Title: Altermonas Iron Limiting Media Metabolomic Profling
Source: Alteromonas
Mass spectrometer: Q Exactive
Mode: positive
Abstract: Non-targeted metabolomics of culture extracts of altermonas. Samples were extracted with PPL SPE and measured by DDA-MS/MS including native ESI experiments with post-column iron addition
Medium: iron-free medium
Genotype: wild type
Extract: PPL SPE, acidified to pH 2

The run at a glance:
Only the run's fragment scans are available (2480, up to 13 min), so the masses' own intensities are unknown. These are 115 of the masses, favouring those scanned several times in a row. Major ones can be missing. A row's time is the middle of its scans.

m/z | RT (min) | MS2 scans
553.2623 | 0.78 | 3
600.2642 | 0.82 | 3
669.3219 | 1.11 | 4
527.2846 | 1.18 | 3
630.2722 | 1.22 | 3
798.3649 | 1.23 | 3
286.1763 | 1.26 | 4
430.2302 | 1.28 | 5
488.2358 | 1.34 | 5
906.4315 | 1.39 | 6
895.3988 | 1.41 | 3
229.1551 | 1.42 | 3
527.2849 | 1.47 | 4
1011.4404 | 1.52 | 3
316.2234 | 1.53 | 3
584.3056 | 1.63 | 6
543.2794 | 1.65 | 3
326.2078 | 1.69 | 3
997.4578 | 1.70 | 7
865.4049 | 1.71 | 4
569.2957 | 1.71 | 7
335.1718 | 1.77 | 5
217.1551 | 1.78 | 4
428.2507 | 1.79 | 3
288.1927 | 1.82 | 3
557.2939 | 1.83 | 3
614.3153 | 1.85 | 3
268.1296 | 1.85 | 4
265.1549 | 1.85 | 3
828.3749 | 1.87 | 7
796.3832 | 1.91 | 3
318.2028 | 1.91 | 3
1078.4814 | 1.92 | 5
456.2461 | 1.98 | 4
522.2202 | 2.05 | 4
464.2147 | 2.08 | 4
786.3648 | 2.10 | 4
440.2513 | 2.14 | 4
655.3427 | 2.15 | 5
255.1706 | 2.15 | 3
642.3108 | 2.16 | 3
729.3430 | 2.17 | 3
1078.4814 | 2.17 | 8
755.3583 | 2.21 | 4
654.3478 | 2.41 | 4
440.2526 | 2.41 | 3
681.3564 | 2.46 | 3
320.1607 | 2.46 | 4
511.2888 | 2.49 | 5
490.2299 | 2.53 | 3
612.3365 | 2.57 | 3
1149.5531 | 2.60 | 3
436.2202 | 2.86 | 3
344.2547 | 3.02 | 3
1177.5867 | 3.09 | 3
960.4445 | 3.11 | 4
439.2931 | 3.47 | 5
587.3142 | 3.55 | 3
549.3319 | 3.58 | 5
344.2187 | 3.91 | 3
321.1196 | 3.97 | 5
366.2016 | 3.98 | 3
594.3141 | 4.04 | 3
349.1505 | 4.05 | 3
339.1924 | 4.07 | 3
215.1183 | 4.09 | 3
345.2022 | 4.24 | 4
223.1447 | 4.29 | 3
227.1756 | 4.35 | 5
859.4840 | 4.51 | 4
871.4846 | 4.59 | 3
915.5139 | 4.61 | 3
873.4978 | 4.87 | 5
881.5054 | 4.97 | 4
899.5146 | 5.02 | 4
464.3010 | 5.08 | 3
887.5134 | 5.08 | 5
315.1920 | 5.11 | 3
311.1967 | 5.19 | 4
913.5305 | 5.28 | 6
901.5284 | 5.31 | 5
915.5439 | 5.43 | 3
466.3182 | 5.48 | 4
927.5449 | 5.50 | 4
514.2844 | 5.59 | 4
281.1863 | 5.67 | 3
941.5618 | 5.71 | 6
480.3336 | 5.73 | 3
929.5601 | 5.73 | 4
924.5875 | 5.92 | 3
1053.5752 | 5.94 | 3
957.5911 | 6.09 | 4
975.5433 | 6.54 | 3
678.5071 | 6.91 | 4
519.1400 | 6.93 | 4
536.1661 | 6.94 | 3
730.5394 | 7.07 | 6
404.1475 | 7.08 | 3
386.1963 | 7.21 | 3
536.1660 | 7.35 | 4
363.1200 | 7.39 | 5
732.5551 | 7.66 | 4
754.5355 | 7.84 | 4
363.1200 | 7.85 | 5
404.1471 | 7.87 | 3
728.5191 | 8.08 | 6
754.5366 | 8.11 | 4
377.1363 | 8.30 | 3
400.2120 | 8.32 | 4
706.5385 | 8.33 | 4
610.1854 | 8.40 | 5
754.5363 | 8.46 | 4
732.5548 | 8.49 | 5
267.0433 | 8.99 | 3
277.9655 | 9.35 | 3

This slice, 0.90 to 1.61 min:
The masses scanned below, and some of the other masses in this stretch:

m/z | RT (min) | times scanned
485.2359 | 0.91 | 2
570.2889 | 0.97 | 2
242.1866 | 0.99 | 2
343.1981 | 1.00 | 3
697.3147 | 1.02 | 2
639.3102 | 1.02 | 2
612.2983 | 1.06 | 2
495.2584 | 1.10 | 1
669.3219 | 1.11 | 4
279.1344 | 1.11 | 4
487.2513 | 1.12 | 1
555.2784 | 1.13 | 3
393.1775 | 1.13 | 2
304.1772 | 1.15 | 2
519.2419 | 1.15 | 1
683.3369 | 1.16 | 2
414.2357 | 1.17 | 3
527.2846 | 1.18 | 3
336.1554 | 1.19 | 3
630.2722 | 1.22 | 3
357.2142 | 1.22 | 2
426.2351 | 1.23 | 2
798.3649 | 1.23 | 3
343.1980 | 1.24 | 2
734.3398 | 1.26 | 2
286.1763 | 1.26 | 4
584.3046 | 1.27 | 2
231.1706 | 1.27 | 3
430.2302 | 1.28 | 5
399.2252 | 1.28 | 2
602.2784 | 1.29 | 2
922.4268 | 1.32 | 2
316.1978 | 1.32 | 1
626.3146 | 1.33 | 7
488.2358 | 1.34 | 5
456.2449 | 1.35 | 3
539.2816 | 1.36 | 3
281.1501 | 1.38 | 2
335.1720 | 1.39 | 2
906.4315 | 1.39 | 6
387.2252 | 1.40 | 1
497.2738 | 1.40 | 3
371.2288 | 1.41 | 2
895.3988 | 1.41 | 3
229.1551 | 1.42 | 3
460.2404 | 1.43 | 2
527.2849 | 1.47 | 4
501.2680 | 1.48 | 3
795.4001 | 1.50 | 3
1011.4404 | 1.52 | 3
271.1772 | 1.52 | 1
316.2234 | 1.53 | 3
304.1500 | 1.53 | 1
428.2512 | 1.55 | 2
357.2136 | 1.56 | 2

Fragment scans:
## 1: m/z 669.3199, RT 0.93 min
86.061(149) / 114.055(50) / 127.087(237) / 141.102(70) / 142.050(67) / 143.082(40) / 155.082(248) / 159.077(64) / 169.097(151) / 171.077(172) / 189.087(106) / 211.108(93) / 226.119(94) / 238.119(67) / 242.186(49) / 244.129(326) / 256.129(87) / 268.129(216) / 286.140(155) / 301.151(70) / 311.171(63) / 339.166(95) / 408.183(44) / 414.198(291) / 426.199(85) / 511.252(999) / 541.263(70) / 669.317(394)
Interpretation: Fragments with one fitting formula: 171.077 C7H11N2O3+, 159.077 C6H11N2O3+, 142.050 C6H8NO3+, 127.087 C6H11N2O+, 86.061 C4H8NO+. Ranked ion formulas (unconfirmed): C27H49N4O15+ 0.18.

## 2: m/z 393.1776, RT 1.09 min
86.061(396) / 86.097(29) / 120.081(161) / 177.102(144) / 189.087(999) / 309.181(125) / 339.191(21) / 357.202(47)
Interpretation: Ion C18H25N4O6+, likely [M+H]+ of C18H24N4O6; structure open. Confidence 0.99. Likely class: Carboxylic acids and derivatives.
Possible structures for C18H24N4O6 [M+H]+ (probability): NC(Cc1ccccc1)C(=O)NCC(=O)N1CC(O)CC1C(=O)NCC(=O)O (in silico) 0.19 | NCC(=O)NC(Cc1ccccc1)C(=O)N1CC(O)CC1C(=O)NCC(=O)O (in silico) 0.03 | other 0.78
Fragment ions: 309.181: C16H25N2O4+ (C2N2O2 lost) | 189.087: C7H13N2O4+ | 177.102: C10H13N2O+ | 120.081: C8H10N+ | 86.061: C4H8NO+

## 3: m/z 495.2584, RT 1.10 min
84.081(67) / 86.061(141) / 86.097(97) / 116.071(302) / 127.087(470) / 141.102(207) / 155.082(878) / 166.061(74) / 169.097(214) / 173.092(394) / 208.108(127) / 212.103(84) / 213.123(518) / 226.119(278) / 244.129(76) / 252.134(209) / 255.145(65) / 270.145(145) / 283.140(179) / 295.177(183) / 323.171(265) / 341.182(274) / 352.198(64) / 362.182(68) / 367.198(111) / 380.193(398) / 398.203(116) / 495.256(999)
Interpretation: Tentative composition C22H35N6O7+. Confidence 0.57.
Possible structures for C22H34N6O7 [M+H]+ (probability): CC(NC(=O)C1CCCN1C(=O)CNC(=O)C1CCCN1)C(=O)NCC(=O)N1CCCC1C(=O)O 0.31 | CC(NC(=O)C1CCCN1C(=O)CN)C(=O)NCC(=O)N1CCCC1C(=O)N1CCCC1C(=O)O 0.03 | other 0.66
Fragment ions: 495.256: C22H35N6O7+ (precursor) | 398.203: C17H28N5O6+ (C5H7NO lost) | 380.193: C17H26N5O5+ (C5H9NO2 lost) | 367.198: C17H27N4O5+ (C5H8N2O2 lost) | 362.182: C17H24N5O4+ (C5H11NO3 lost) | 352.198: C16H26N5O4+ (C6H9NO3 lost) | 341.182: C15H25N4O5+ (C7H10N2O2 lost) | 323.171: C15H23N4O4+ (C7H12N2O3 lost) | 283.140: C12H19N4O4+ | 270.145: C12H20N3O4+ | 252.134: C12H18N3O3+ | 244.129: C10H18N3O4+ | 226.119: C10H16N3O3+ | 213.123: C10H17N2O3+ | 212.103: C9H14N3O3+ | 208.108: C10H14N3O2+ | 173.092: C7H13N2O3+ | 169.097: C8H13N2O2+ | 166.061: C7H8N3O2+ | 155.082: C7H11N2O2+ | 141.102: C7H13N2O+ | 127.087: C6H11N2O+ | 116.071: C5H10NO2+ | 86.097: C5H12N+ | 86.061: C4H8NO+ | 84.081: C5H10N+

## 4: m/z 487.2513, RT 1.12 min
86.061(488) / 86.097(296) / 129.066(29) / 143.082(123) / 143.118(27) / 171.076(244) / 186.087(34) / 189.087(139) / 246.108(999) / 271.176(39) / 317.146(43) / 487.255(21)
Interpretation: Ion C20H35N6O8+, likely [M+H]+ of C20H34N6O8; structure open. Confidence 0.98.
Fragment ions: 487.255: C20H35N6O8+ (precursor) | 317.146: C12H21N4O6+ (C8H14N2O2 lost) | 246.108: C9H16N3O5+ | 189.087: C7H13N2O4+ | 171.076: C7H11N2O3+ | 143.082: C6H11N2O2+ | 86.097: C5H12N+ | 86.061: C4H8NO+

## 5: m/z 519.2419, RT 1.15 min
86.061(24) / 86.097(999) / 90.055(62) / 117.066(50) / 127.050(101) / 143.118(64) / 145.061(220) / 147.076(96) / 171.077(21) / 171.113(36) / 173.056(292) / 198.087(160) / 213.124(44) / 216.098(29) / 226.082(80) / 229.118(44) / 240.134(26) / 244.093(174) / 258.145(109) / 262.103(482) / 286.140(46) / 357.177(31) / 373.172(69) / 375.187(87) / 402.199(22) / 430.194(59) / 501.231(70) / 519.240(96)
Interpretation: Ion C20H35N6O10+, likely [M+H]+ of C20H34N6O10; structure open. Confidence 0.98. Likely class: Polypeptides.
Fragment ions: 519.240: C20H35N6O10+ (precursor) | 501.231: C20H33N6O9+ (H2O lost) | 430.194: C17H28N5O8+ (C3H7NO2 lost) | 375.187: C15H27N4O7+ (C5H8N2O3 lost) | 373.172: C15H25N4O7+ (C5H10N2O3 lost) | 286.140: C12H20N3O5+ | 262.103: C9H16N3O6+ | 258.145: C11H20N3O4+ | 244.093: C9H14N3O5+ | 229.118: C10H17N2O4+ | 226.082: C9H12N3O4+ | 213.124: C10H17N2O3+ | 198.087: C8H12N3O3+ | 173.056: C6H9N2O4+ | 147.076: C5H11N2O3+ | 145.061: C5H9N2O3+ | 143.118: C7H15N2O+ | 127.050: C5H7N2O2+ | 117.066: C4H9N2O2+ | 90.055: C3H8NO2+ | 86.097: C5H12N+

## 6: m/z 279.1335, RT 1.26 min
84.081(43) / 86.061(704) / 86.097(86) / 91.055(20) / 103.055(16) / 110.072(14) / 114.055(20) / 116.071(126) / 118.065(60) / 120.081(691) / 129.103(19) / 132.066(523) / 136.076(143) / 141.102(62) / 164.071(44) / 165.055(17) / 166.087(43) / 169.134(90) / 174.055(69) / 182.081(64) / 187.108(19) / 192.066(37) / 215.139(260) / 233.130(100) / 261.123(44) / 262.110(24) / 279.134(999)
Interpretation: Ion C14H19N2O4+, likely [M+H]+ of C14H18N2O4; structure open. Confidence 0.99. Likely class: Carboxylic acids and derivatives.
Possible structures for C14H18N2O4 [M+H]+ (probability): NC(Cc1ccccc1)C(=O)N1CC(O)CC1C(=O)O 0.05 | O=C(O)C(Cc1ccccc1)NC(=O)C1CC(O)CN1 (in silico) 0.05 | other 0.90
Fragment ions: 279.134: C14H19N2O4+ (precursor) | 261.123: C14H17N2O3+ (H2O lost) | 233.130: C13H17N2O2+ (CH2O2 lost) | 192.066: C10H10NO3+ (C4H9NO lost) | 182.081: C9H12NO3+ (C5H7NO lost) | 174.055: C10H8NO2+ (C4H11NO2 lost) | 166.087: C9H12NO2+ (C5H7NO2 lost) | 164.071: C9H10NO2+ (C5H9NO2 lost) | 141.102: C7H13N2O+ (C7H6O3 lost) | 136.076: C8H10NO+ (C6H9NO3 lost) | 132.066: C5H10NO3+ (C9H9NO lost) | 120.081: C8H10N+ (C6H9NO4 lost) | 118.065: C8H8N+ (C6H11NO4 lost) | 116.071: C5H10NO2+ (C9H9NO2 lost) | 86.097: C5H12N+ (C9H7NO4 lost) | 86.061: C4H8NO+ (C10H11NO3 lost) | 84.081: C5H10N+ (C9H9NO4 lost)

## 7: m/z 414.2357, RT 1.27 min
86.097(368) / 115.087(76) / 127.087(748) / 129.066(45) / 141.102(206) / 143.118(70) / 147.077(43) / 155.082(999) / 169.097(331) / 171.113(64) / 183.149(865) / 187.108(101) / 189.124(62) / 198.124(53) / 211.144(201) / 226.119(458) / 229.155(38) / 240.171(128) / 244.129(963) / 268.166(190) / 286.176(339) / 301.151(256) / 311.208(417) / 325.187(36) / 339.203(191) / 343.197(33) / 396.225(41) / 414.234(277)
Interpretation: Ion C18H32N5O6+, likely [M+H]+ of C18H31N5O6; structure open. Confidence 0.97. Likely class: Polypeptides.
Fragment ions: 414.234: C18H32N5O6+ (precursor) | 396.225: C18H30N5O5+ (H2O lost) | 339.203: C16H27N4O4+ (C2H5NO2 lost) | 311.208: C15H27N4O3+ (C3H5NO3 lost) | 301.151: C12H21N4O5+ (C6H11NO lost) | 286.176: C13H24N3O4+ (C5H8N2O2 lost) | 268.166: C13H22N3O3+ (C5H10N2O3 lost) | 244.129: C10H18N3O4+ (C8H14N2O2 lost) | 240.171: C12H22N3O2+ (C6H10N2O4 lost) | 226.119: C10H16N3O3+ (C8H16N2O3 lost) | 211.144: C11H19N2O2+ | 198.124: C9H16N3O2+ | 189.124: C8H17N2O3+ | 187.108: C8H15N2O3+ | 183.149: C10H19N2O+ | 171.113: C8H15N2O2+ | 169.097: C8H13N2O2+ | 155.082: C7H11N2O2+ | 147.077: C5H11N2O3+ | 143.118: C7H15N2O+ | 141.102: C7H13N2O+ | 129.066: C5H9N2O2+ | 127.087: C6H11N2O+ | 115.087: C5H11N2O+ | 86.097: C5H12N+

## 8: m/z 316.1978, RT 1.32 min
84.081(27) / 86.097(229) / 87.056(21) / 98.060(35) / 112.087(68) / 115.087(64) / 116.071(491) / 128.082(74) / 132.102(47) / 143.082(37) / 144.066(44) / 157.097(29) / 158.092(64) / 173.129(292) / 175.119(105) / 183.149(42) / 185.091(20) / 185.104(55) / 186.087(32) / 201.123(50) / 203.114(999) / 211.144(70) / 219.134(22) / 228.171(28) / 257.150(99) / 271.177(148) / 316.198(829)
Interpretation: Ion C13H26N5O4+, likely [M+H]+ of C13H25N5O4; structure open. Confidence 0.97. Likely class: Carboxylic acids and derivatives.
Fragment ions: 316.198: C13H26N5O4+ (precursor) | 271.177: C12H23N4O3+ (CH3NO lost) | 257.150: C12H21N2O4+ (CH5N3 lost) | 211.144: C11H19N2O2+ (C2H7N3O2 lost) | 203.114: C7H15N4O3+ (C6H11NO lost) | 201.123: C9H17N2O3+ (C4H9N3O lost) | 185.104: C7H13N4O2+ (C6H13NO2 lost) | 183.149: C10H19N2O+ (C3H7N3O3 lost) | 175.119: C6H15N4O2+ (C7H11NO2 lost) | 173.129: C8H17N2O2+ (C5H9N3O2 lost) | 158.092: C6H12N3O2+ (C7H14N2O2 lost) | 144.066: C6H10NO3+ (C7H16N4O lost) | 132.102: C6H14NO2+ (C7H12N4O2 lost) | 128.082: C5H10N3O+ (C8H16N2O3 lost) | 116.071: C5H10NO2+ | 115.087: C5H11N2O+ | 112.087: C5H10N3+ | 86.097: C5H12N+

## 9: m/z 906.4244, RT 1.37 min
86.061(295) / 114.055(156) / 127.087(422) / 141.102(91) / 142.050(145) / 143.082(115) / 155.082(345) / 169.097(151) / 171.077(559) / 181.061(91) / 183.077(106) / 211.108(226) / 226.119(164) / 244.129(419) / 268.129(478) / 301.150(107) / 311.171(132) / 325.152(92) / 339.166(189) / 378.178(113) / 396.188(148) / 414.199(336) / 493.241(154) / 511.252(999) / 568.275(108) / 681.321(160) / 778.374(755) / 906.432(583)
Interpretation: Fragments with one fitting formula: 171.077 C7H11N2O3+, 143.082 C6H11N2O2+, 142.050 C6H8NO3+, 127.087 C6H11N2O+, 114.055 C5H8NO2+, 86.061 C4H8NO+.

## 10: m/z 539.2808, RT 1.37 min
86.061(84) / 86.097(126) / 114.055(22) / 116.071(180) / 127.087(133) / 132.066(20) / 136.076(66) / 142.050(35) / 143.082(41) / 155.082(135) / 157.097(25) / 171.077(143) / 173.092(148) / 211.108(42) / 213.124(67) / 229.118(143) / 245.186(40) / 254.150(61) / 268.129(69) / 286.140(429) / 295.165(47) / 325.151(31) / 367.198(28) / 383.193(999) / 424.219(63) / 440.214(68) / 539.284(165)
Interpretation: Ion C24H39N6O8+, likely [M+H]+ of C24H38N6O8; structure open. Confidence 0.93. Likely class: Polypeptides.
Possible structures for C24H38N6O8 [M+H]+ (probability): CC(C)C(N)C(=O)NCC(=O)N1CCCC1C(=O)N1CC(O)CC1C(=O)NCC(=O)N1CCCC1C(=O)O (in silico) 0.19 | other 0.81
Fragment ions: 539.284: C24H39N6O8+ (precursor) | 440.214: C19H30N5O7+ (C5H9NO lost) | 424.219: C19H30N5O6+ (C5H9NO2 lost) | 383.193: C17H27N4O6+ (C7H12N2O2 lost) | 286.140: C12H20N3O5+ | 268.129: C12H18N3O4+ | 254.150: C12H20N3O3+ | 229.118: C10H17N2O4+ | 213.124: C10H17N2O3+ | 211.108: C10H15N2O3+ | 173.092: C7H13N2O3+ | 171.077: C7H11N2O3+ | 155.082: C7H11N2O2+ | 143.082: C6H11N2O2+ | 136.076: C8H10NO+ | 127.087: C6H11N2O+ | 116.071: C5H10NO2+ | 86.097: C5H12N+ | 86.061: C4H8NO+

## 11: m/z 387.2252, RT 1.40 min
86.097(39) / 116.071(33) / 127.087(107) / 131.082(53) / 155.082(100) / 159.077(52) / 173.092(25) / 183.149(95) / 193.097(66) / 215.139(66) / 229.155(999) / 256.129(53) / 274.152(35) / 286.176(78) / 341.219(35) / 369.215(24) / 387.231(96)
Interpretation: Ion C17H31N4O6+, likely [M+H]+ of C17H30N4O6; structure open. Confidence 0.97. Likely class: Polypeptides.
Possible structures for C17H30N4O6 [M+H]+ (probability): CCC(C)C(NC(=O)C1CCCN1C(=O)CNC(=O)C(N)C(C)O)C(=O)O (in silico) 0.07 | CC(C)CC(NC(=O)C1CCCN1C(=O)CNC(=O)C(N)C(C)O)C(=O)O (in silico) 0.06 | other 0.87
Fragment ions: 286.176: C13H24N3O4+ (C4H7NO2 lost) | 256.129: C11H18N3O4+ (C6H13NO2 lost) | 229.155: C11H21N2O3+ (C6H10N2O3 lost) | 215.139: C10H19N2O3+ (C7H12N2O3 lost) | 193.097: C10H13N2O2+ (C7H18N2O4 lost) | 183.149: C10H19N2O+ | 159.077: C6H11N2O3+ | 155.082: C7H11N2O2+ | 131.082: C5H11N2O2+ | 127.087: C6H11N2O+

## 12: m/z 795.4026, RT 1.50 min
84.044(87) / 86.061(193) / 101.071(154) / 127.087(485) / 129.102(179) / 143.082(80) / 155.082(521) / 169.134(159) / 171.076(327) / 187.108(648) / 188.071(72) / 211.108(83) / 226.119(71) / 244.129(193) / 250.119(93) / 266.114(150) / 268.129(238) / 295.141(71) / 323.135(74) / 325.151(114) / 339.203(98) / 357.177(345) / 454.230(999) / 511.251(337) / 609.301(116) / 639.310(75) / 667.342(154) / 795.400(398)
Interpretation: Tentative composition C34H55N10O12+. Confidence 0.59.
Fragment ions: 795.400: C34H55N10O12+ (precursor) | 268.129: C12H18N3O4+ | 266.114: C12H16N3O4+ | 250.119: C12H16N3O3+ | 244.129: C10H18N3O4+ | 226.119: C10H16N3O3+ | 211.108: C10H15N2O3+ | 188.071: C11H10NO2+ | 187.108: C8H15N2O3+ | 171.076: C7H11N2O3+ | 169.134: C9H17N2O+ | 155.082: C7H11N2O2+ | 143.082: C6H11N2O2+ | 129.102: C6H13N2O+ | 127.087: C6H11N2O+ | 101.071: C4H9N2O+ | 86.061: C4H8NO+ | 84.044: C4H6NO+

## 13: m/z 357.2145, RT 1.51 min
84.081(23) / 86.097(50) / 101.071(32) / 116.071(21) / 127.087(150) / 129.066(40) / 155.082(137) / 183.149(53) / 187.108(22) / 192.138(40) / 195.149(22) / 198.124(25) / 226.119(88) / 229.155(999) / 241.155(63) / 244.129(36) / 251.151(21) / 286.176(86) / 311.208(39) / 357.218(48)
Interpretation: Tentatively CCC(C)C(NC(=O)C1CCCN1C(=O)CNC(=O)C(C)N)C(=O)O or a related isomer (C16H28N4O5, [M+H]+). Confidence 0.52. Likely class: Polypeptides.
Possible structures for C16H28N4O5 [M+H]+ (probability): CCC(C)C(NC(=O)C1CCCN1C(=O)CNC(=O)C(C)N)C(=O)O 0.34 | CC(C)CC(NC(=O)C1CCCN1C(=O)CNC(=O)C(C)N)C(=O)O (in silico) 0.04 | other 0.62
Fragment ions: 357.218: C16H29N4O5+ (precursor) | 286.176: C13H24N3O4+ (C3H5NO lost) | 241.155: C12H21N2O3+ (C4H8N2O2 lost) | 229.155: C11H21N2O3+ (C5H8N2O2 lost) | 226.119: C10H16N3O3+ (C6H13NO2 lost) | 192.138: C12H18NO+ (C4H11N3O4 lost) | 183.149: C10H19N2O+ (C6H10N2O4 lost) | 155.082: C7H11N2O2+ | 127.087: C6H11N2O+ | 86.097: C5H12N+

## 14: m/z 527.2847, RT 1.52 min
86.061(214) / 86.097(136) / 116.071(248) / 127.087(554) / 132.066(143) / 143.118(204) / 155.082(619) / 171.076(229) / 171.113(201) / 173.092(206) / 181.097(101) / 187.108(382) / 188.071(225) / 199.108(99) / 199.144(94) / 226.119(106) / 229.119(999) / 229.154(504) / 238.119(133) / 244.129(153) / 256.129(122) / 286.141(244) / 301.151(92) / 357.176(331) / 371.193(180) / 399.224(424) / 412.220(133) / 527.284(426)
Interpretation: Ion C23H39N6O8+, likely [M+H]+ of C23H38N6O8; structure open. Confidence 0.87. Likely class: Polypeptides. A better scan would help confirm this.
Possible structures for C23H38N6O8 [M+H]+ (probability): CC(C)CC(NC(=O)CN)C(=O)NC(C)C(=O)NCC(=O)N1CCCC1C(=O)N1C(O)CCC1C(=O)O 0.07 | CC(C)CC(NC(=O)CN)C(=O)NC(C)C(=O)NCC(=O)N1CCCC1C(=O)N1CC(O)CC1C(=O)O (in silico) 0.04 | other 0.89
Fragment ions: 527.284: C23H39N6O8+ (precursor) | 412.220: C18H30N5O6+ (C5H9NO2 lost) | 399.224: C18H31N4O6+ (C5H8N2O2 lost) | 371.193: C16H27N4O6+ (C7H12N2O2 lost) | 357.176: C15H25N4O6+ (C8H14N2O2 lost) | 301.151: C12H21N4O5+ | 286.141: C12H20N3O5+ | 256.129: C11H18N3O4+ | 244.129: C10H18N3O4+ | 238.119: C11H16N3O3+ | 229.119: C10H17N2O4+ | 226.119: C10H16N3O3+ | 199.144: C10H19N2O2+ | 199.108: C9H15N2O3+ | 188.071: C11H10NO2+ | 187.108: C8H15N2O3+ | 181.097: C9H13N2O2+ | 173.092: C7H13N2O3+ | 171.113: C8H15N2O2+ | 171.076: C7H11N2O3+ | 155.082: C7H11N2O2+ | 143.118: C7H15N2O+ | 132.066: C5H10NO3+ | 127.087: C6H11N2O+ | 116.071: C5H10NO2+ | 86.097: C5H12N+ | 86.061: C4H8NO+

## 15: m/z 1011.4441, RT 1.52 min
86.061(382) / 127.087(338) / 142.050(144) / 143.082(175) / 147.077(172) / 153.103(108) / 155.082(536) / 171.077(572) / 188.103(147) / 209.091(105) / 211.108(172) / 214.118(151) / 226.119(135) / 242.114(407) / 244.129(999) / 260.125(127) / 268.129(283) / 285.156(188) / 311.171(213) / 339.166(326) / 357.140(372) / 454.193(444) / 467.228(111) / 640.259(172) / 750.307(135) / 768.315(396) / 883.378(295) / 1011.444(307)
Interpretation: Tentative composition C40H71N10O16S2+. Another ion of the same compound would help confirm this. Confidence 0.58.
Fragment ions: 1011.444: C40H71N10O16S2+ (precursor) | 214.118: C9H16N3O3+ | 188.103: C7H14N3O3+ | 171.077: C7H11N2O3+ | 155.082: C7H11N2O2+ | 153.103: C8H13N2O+ | 147.077: C5H11N2O3+ | 143.082: C6H11N2O2+ | 142.050: C6H8NO3+ | 127.087: C6H11N2O+ | 86.061: C4H8NO+

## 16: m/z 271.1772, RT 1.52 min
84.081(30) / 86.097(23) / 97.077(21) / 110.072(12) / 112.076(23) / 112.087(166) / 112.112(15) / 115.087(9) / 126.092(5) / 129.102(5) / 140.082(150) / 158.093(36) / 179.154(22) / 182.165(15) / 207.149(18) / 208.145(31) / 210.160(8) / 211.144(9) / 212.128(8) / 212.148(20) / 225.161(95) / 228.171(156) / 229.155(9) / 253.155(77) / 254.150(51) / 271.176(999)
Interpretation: Ion C12H23N4O3+, likely [M+H]+ of C12H22N4O3; structure open. Confidence 0.72. Likely class: Carboxylic acids and derivatives.
Fragment ions: 271.176: C12H23N4O3+ (precursor) | 254.150: C12H20N3O3+ (NH3 lost) | 229.155: C11H21N2O3+ (CH2N2 lost) | 228.171: C11H22N3O2+ (HNCO lost) | 212.128: C11H18NO3+ (CH5N3 lost) | 211.144: C11H19N2O2+ (CH4N2O lost) | 210.160: C11H20N3O+ (CH3NO2 lost) | 208.145: C11H18N3O+ (CH5NO2 lost) | 182.165: C10H20N3+ (C2H3NO3 lost) | 179.154: C11H19N2+ (CH4N2O3 lost) | 158.093: C6H12N3O2+ (C6H11NO lost) | 140.082: C6H10N3O+ (C6H13NO2 lost) | 115.087: C5H11N2O+ (C7H12N2O2 lost) | 112.112: C7H14N+ (C5H9N3O3 lost) | 112.087: C5H10N3+ (C7H13NO3 lost) | 112.076: C6H10NO+ (C6H13N3O2 lost) | 110.072: C5H8N3+ (C7H15NO3 lost) | 97.077: C5H9N2+ (C7H14N2O3 lost) | 86.097: C5H12N+ (C7H11N3O3 lost) | 84.081: C5H10N+ (C7H13N3O3 lost)

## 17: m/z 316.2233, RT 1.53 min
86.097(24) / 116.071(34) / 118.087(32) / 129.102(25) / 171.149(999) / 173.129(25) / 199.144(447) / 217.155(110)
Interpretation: Tentatively CC(C)C(N)C(=O)NC(C(=O)NC(C(=O)O)C(C)C)C(C)C or a related isomer (C15H29N3O4, [M+H]+). Confidence 0.51.
Possible structures for C15H29N3O4 [M+H]+ (probability): CC(C)C(N)C(=O)NC(C(=O)NC(C(=O)O)C(C)C)C(C)C 0.44 | other 0.56
Fragment ions: 217.155: C10H21N2O3+ (C5H9NO lost) | 199.144: C10H19N2O2+ (C5H11NO2 lost) | 171.149: C9H19N2O+ (C6H11NO3 lost)

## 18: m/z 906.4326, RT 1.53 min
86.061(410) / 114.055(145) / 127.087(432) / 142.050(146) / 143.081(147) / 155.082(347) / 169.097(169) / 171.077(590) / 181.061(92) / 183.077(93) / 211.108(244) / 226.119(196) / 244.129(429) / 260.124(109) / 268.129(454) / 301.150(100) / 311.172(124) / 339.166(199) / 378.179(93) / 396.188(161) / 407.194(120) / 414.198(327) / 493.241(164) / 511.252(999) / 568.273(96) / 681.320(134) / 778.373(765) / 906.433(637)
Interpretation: Tentative composition C39H60N11O14+. Confidence 0.52.
Fragment ions: 906.433: C39H60N11O14+ (precursor) | 268.129: C12H18N3O4+ | 244.129: C10H18N3O4+ | 226.119: C10H16N3O3+ | 211.108: C10H15N2O3+ | 183.077: C8H11N2O3+ | 181.061: C8H9N2O3+ | 171.077: C7H11N2O3+ | 169.097: C8H13N2O2+ | 155.082: C7H11N2O2+ | 143.081: C6H11N2O2+ | 142.050: C6H8NO3+ | 127.087: C6H11N2O+ | 114.055: C5H8NO2+ | 86.061: C4H8NO+

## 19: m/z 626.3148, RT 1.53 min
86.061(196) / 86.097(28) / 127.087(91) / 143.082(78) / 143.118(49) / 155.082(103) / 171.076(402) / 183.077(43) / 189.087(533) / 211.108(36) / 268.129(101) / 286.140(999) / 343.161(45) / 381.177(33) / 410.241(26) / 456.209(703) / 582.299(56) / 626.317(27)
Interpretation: Ion C27H44N7O10+, likely [M+H]+ of C27H43N7O10; structure open. Confidence 0.86.
Fragment ions: 626.317: C27H44N7O10+ (precursor) | 456.209: C19H30N5O8+ (C8H14N2O2 lost) | 286.140: C12H20N3O5+ | 268.129: C12H18N3O4+ | 189.087: C7H13N2O4+ | 183.077: C8H11N2O3+ | 171.076: C7H11N2O3+ | 155.082: C7H11N2O2+ | 143.118: C7H15N2O+ | 143.082: C6H11N2O2+ | 127.087: C6H11N2O+ | 86.061: C4H8NO+

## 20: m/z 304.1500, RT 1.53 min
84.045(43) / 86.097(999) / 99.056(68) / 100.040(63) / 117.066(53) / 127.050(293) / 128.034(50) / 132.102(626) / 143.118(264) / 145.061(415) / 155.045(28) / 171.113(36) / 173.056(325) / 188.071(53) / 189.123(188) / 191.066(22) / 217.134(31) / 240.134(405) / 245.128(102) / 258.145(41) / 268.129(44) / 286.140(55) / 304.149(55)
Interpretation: Ion C12H22N3O6+, likely [M+H]+ of C12H21N3O6; structure open. Confidence 1.00. Likely class: Polypeptides.
Possible structures for C12H21N3O6 [M+H]+ (probability): Asp-Gly-Leu, CC(C)CC(NC(=O)CNC(=O)C(N)CC(=O)O)C(=O)O 0.17 | Asp-Gly-Ile, CCC(C)C(NC(=O)CNC(=O)C(N)CC(=O)O)C(=O)O 0.09 | other 0.74
Fragment ions: 304.149: C12H22N3O6+ (precursor) | 286.140: C12H20N3O5+ (H2O lost) | 268.129: C12H18N3O4+ (2 H2O lost) | 258.145: C11H20N3O4+ (CH2O2 lost) | 240.134: C11H18N3O3+ (CH2O2 + H2O lost) | 189.123: C8H17N2O3+ (C4H5NO3 lost) | 188.071: C11H10NO2+ | 173.056: C6H9N2O4+ (C6H13NO2 lost) | 145.061: C5H9N2O3+ (C7H13NO3 lost) | 143.118: C7H15N2O+ (C5H7NO5 lost) | 132.102: C6H14NO2+ (C6H8N2O4 lost) | 128.034: C5H6NO3+ (C7H16N2O3 lost) | 127.050: C5H7N2O2+ (C7H15NO4 lost) | 117.066: C4H9N2O2+ (C8H13NO4 lost) | 100.040: C4H6NO2+ | 99.056: C4H7N2O+ | 86.097: C5H12N+ | 84.045: C4H6NO+

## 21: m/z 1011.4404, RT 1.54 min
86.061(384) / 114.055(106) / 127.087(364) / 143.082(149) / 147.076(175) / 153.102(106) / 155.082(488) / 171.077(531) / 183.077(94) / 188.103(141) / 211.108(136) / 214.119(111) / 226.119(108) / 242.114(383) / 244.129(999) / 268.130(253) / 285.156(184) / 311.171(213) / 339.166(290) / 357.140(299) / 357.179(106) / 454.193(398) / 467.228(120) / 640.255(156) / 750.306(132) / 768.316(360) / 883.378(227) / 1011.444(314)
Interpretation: Fragments with one fitting formula: 171.077 C7H11N2O3+, 155.082 C7H11N2O2+, 147.076 C5H11N2O3+, 143.082 C6H11N2O2+, 127.087 C6H11N2O+, 114.055 C5H8NO2+, 86.061 C4H8NO+.

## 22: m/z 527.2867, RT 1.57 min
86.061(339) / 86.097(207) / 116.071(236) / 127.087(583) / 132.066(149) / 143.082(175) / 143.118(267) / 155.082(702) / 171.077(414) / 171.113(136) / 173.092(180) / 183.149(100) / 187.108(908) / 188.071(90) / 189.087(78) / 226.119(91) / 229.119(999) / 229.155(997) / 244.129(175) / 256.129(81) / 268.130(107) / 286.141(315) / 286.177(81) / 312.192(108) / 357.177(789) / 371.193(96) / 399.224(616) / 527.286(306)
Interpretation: Fragments with one fitting formula: 173.092 C7H13N2O3+, 171.077 C7H11N2O3+, 143.118 C7H15N2O+, 143.082 C6H11N2O2+, 132.066 C5H10NO3+, 127.087 C6H11N2O+, 116.071 C5H10NO2+, 86.097 C5H12N+, 86.061 C4H8NO+. Ranked ion formulas (unconfirmed): C28H39N4O6+ 0.27.

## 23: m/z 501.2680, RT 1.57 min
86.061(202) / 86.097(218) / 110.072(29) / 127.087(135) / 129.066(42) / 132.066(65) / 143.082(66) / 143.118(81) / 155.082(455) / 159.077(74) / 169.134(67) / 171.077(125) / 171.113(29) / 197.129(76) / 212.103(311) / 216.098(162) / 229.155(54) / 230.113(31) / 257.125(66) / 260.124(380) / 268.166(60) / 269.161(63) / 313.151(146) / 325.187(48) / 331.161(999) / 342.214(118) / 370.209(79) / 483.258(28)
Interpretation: Ion C21H37N6O8+, likely [M+H]+ of C21H36N6O8; structure open. Confidence 0.88. Likely class: Polypeptides.
Fragment ions: 370.209: C16H28N5O5+ (C5H9NO3 lost) | 331.161: C13H23N4O6+ (C8H14N2O2 lost) | 313.151: C13H21N4O5+ (C8H16N2O3 lost) | 268.166: C13H22N3O3+ | 260.124: C10H18N3O5+ | 229.155: C11H21N2O3+ | 216.098: C8H14N3O4+ | 212.103: C9H14N3O3+ | 197.129: C10H17N2O2+ | 171.077: C7H11N2O3+ | 169.134: C9H17N2O+ | 159.077: C6H11N2O3+ | 155.082: C7H11N2O2+ | 143.118: C7H15N2O+ | 143.082: C6H11N2O2+ | 132.066: C5H10NO3+ | 129.066: C5H9N2O2+ | 127.087: C6H11N2O+ | 86.097: C5H12N+ | 86.061: C4H8NO+

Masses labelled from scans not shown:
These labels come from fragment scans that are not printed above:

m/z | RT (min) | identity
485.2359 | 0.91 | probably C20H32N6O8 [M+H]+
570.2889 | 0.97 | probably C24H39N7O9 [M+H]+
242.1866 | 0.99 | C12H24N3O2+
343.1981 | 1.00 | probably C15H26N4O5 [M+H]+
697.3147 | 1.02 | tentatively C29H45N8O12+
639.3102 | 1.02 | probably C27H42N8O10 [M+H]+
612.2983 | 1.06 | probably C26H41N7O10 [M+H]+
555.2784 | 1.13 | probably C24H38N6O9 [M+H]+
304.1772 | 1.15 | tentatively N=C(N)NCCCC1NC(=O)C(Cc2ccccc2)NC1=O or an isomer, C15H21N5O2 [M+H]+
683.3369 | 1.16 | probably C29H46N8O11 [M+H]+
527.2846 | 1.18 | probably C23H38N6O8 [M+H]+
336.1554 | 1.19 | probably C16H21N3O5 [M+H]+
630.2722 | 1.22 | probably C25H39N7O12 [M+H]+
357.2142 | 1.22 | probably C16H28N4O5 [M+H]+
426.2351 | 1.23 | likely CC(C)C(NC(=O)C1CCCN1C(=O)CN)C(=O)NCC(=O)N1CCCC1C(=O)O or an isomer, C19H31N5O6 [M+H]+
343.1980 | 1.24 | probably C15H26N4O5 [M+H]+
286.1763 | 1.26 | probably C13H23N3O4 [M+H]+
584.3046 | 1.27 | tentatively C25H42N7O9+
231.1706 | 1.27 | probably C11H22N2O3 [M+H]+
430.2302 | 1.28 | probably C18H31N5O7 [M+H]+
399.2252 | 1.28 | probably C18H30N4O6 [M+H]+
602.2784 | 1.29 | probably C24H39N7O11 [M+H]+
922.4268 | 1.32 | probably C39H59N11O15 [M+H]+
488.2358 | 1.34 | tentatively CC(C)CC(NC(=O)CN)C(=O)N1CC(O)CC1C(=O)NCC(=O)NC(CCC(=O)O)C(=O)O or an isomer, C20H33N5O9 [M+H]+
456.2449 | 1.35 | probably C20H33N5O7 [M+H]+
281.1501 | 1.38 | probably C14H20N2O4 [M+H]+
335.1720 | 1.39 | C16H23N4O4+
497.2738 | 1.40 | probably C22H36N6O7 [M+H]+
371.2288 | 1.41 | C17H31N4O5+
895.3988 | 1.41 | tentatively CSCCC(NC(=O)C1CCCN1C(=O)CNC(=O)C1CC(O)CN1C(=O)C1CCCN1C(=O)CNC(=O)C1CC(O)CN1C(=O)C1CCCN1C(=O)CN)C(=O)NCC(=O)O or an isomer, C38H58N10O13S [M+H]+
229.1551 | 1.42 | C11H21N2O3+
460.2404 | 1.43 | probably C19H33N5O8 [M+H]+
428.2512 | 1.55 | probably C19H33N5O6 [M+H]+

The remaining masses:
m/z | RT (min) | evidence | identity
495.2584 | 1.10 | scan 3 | tentatively C22H35N6O7+
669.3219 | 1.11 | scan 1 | not assigned
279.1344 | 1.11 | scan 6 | probably C14H18N2O4 [M+H]+
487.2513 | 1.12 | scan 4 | probably C20H34N6O8 [M+H]+
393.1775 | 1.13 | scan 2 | probably C18H24N4O6 [M+H]+
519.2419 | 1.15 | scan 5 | probably C20H34N6O10 [M+H]+
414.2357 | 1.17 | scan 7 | probably C18H31N5O6 [M+H]+
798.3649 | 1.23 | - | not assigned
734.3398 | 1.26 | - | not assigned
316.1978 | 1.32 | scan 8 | probably C13H25N5O4 [M+H]+
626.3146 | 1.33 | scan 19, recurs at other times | probably C27H43N7O10 [M+H]+ (perhaps background, or a peak's tail)
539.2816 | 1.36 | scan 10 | probably C24H38N6O8 [M+H]+
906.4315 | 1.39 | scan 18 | tentatively C39H60N11O14+
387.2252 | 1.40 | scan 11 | probably C17H30N4O6 [M+H]+
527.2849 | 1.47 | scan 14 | probably C23H38N6O8 [M+H]+
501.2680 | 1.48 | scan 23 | probably C21H36N6O8 [M+H]+
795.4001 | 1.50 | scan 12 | tentatively C34H55N10O12+
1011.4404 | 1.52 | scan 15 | tentatively C40H71N10O16S2+
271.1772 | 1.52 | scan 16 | probably C12H22N4O3 [M+H]+
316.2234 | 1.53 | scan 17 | tentatively CC(C)C(N)C(=O)NC(C(=O)NC(C(=O)O)C(C)C)C(C)C or an isomer, C15H29N3O4 [M+H]+
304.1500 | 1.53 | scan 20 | probably C12H21N3O6 [M+H]+
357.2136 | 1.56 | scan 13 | tentatively CCC(C)C(NC(=O)C1CCCN1C(=O)CNC(=O)C(C)N)C(=O)O or an isomer, C16H28N4O5 [M+H]+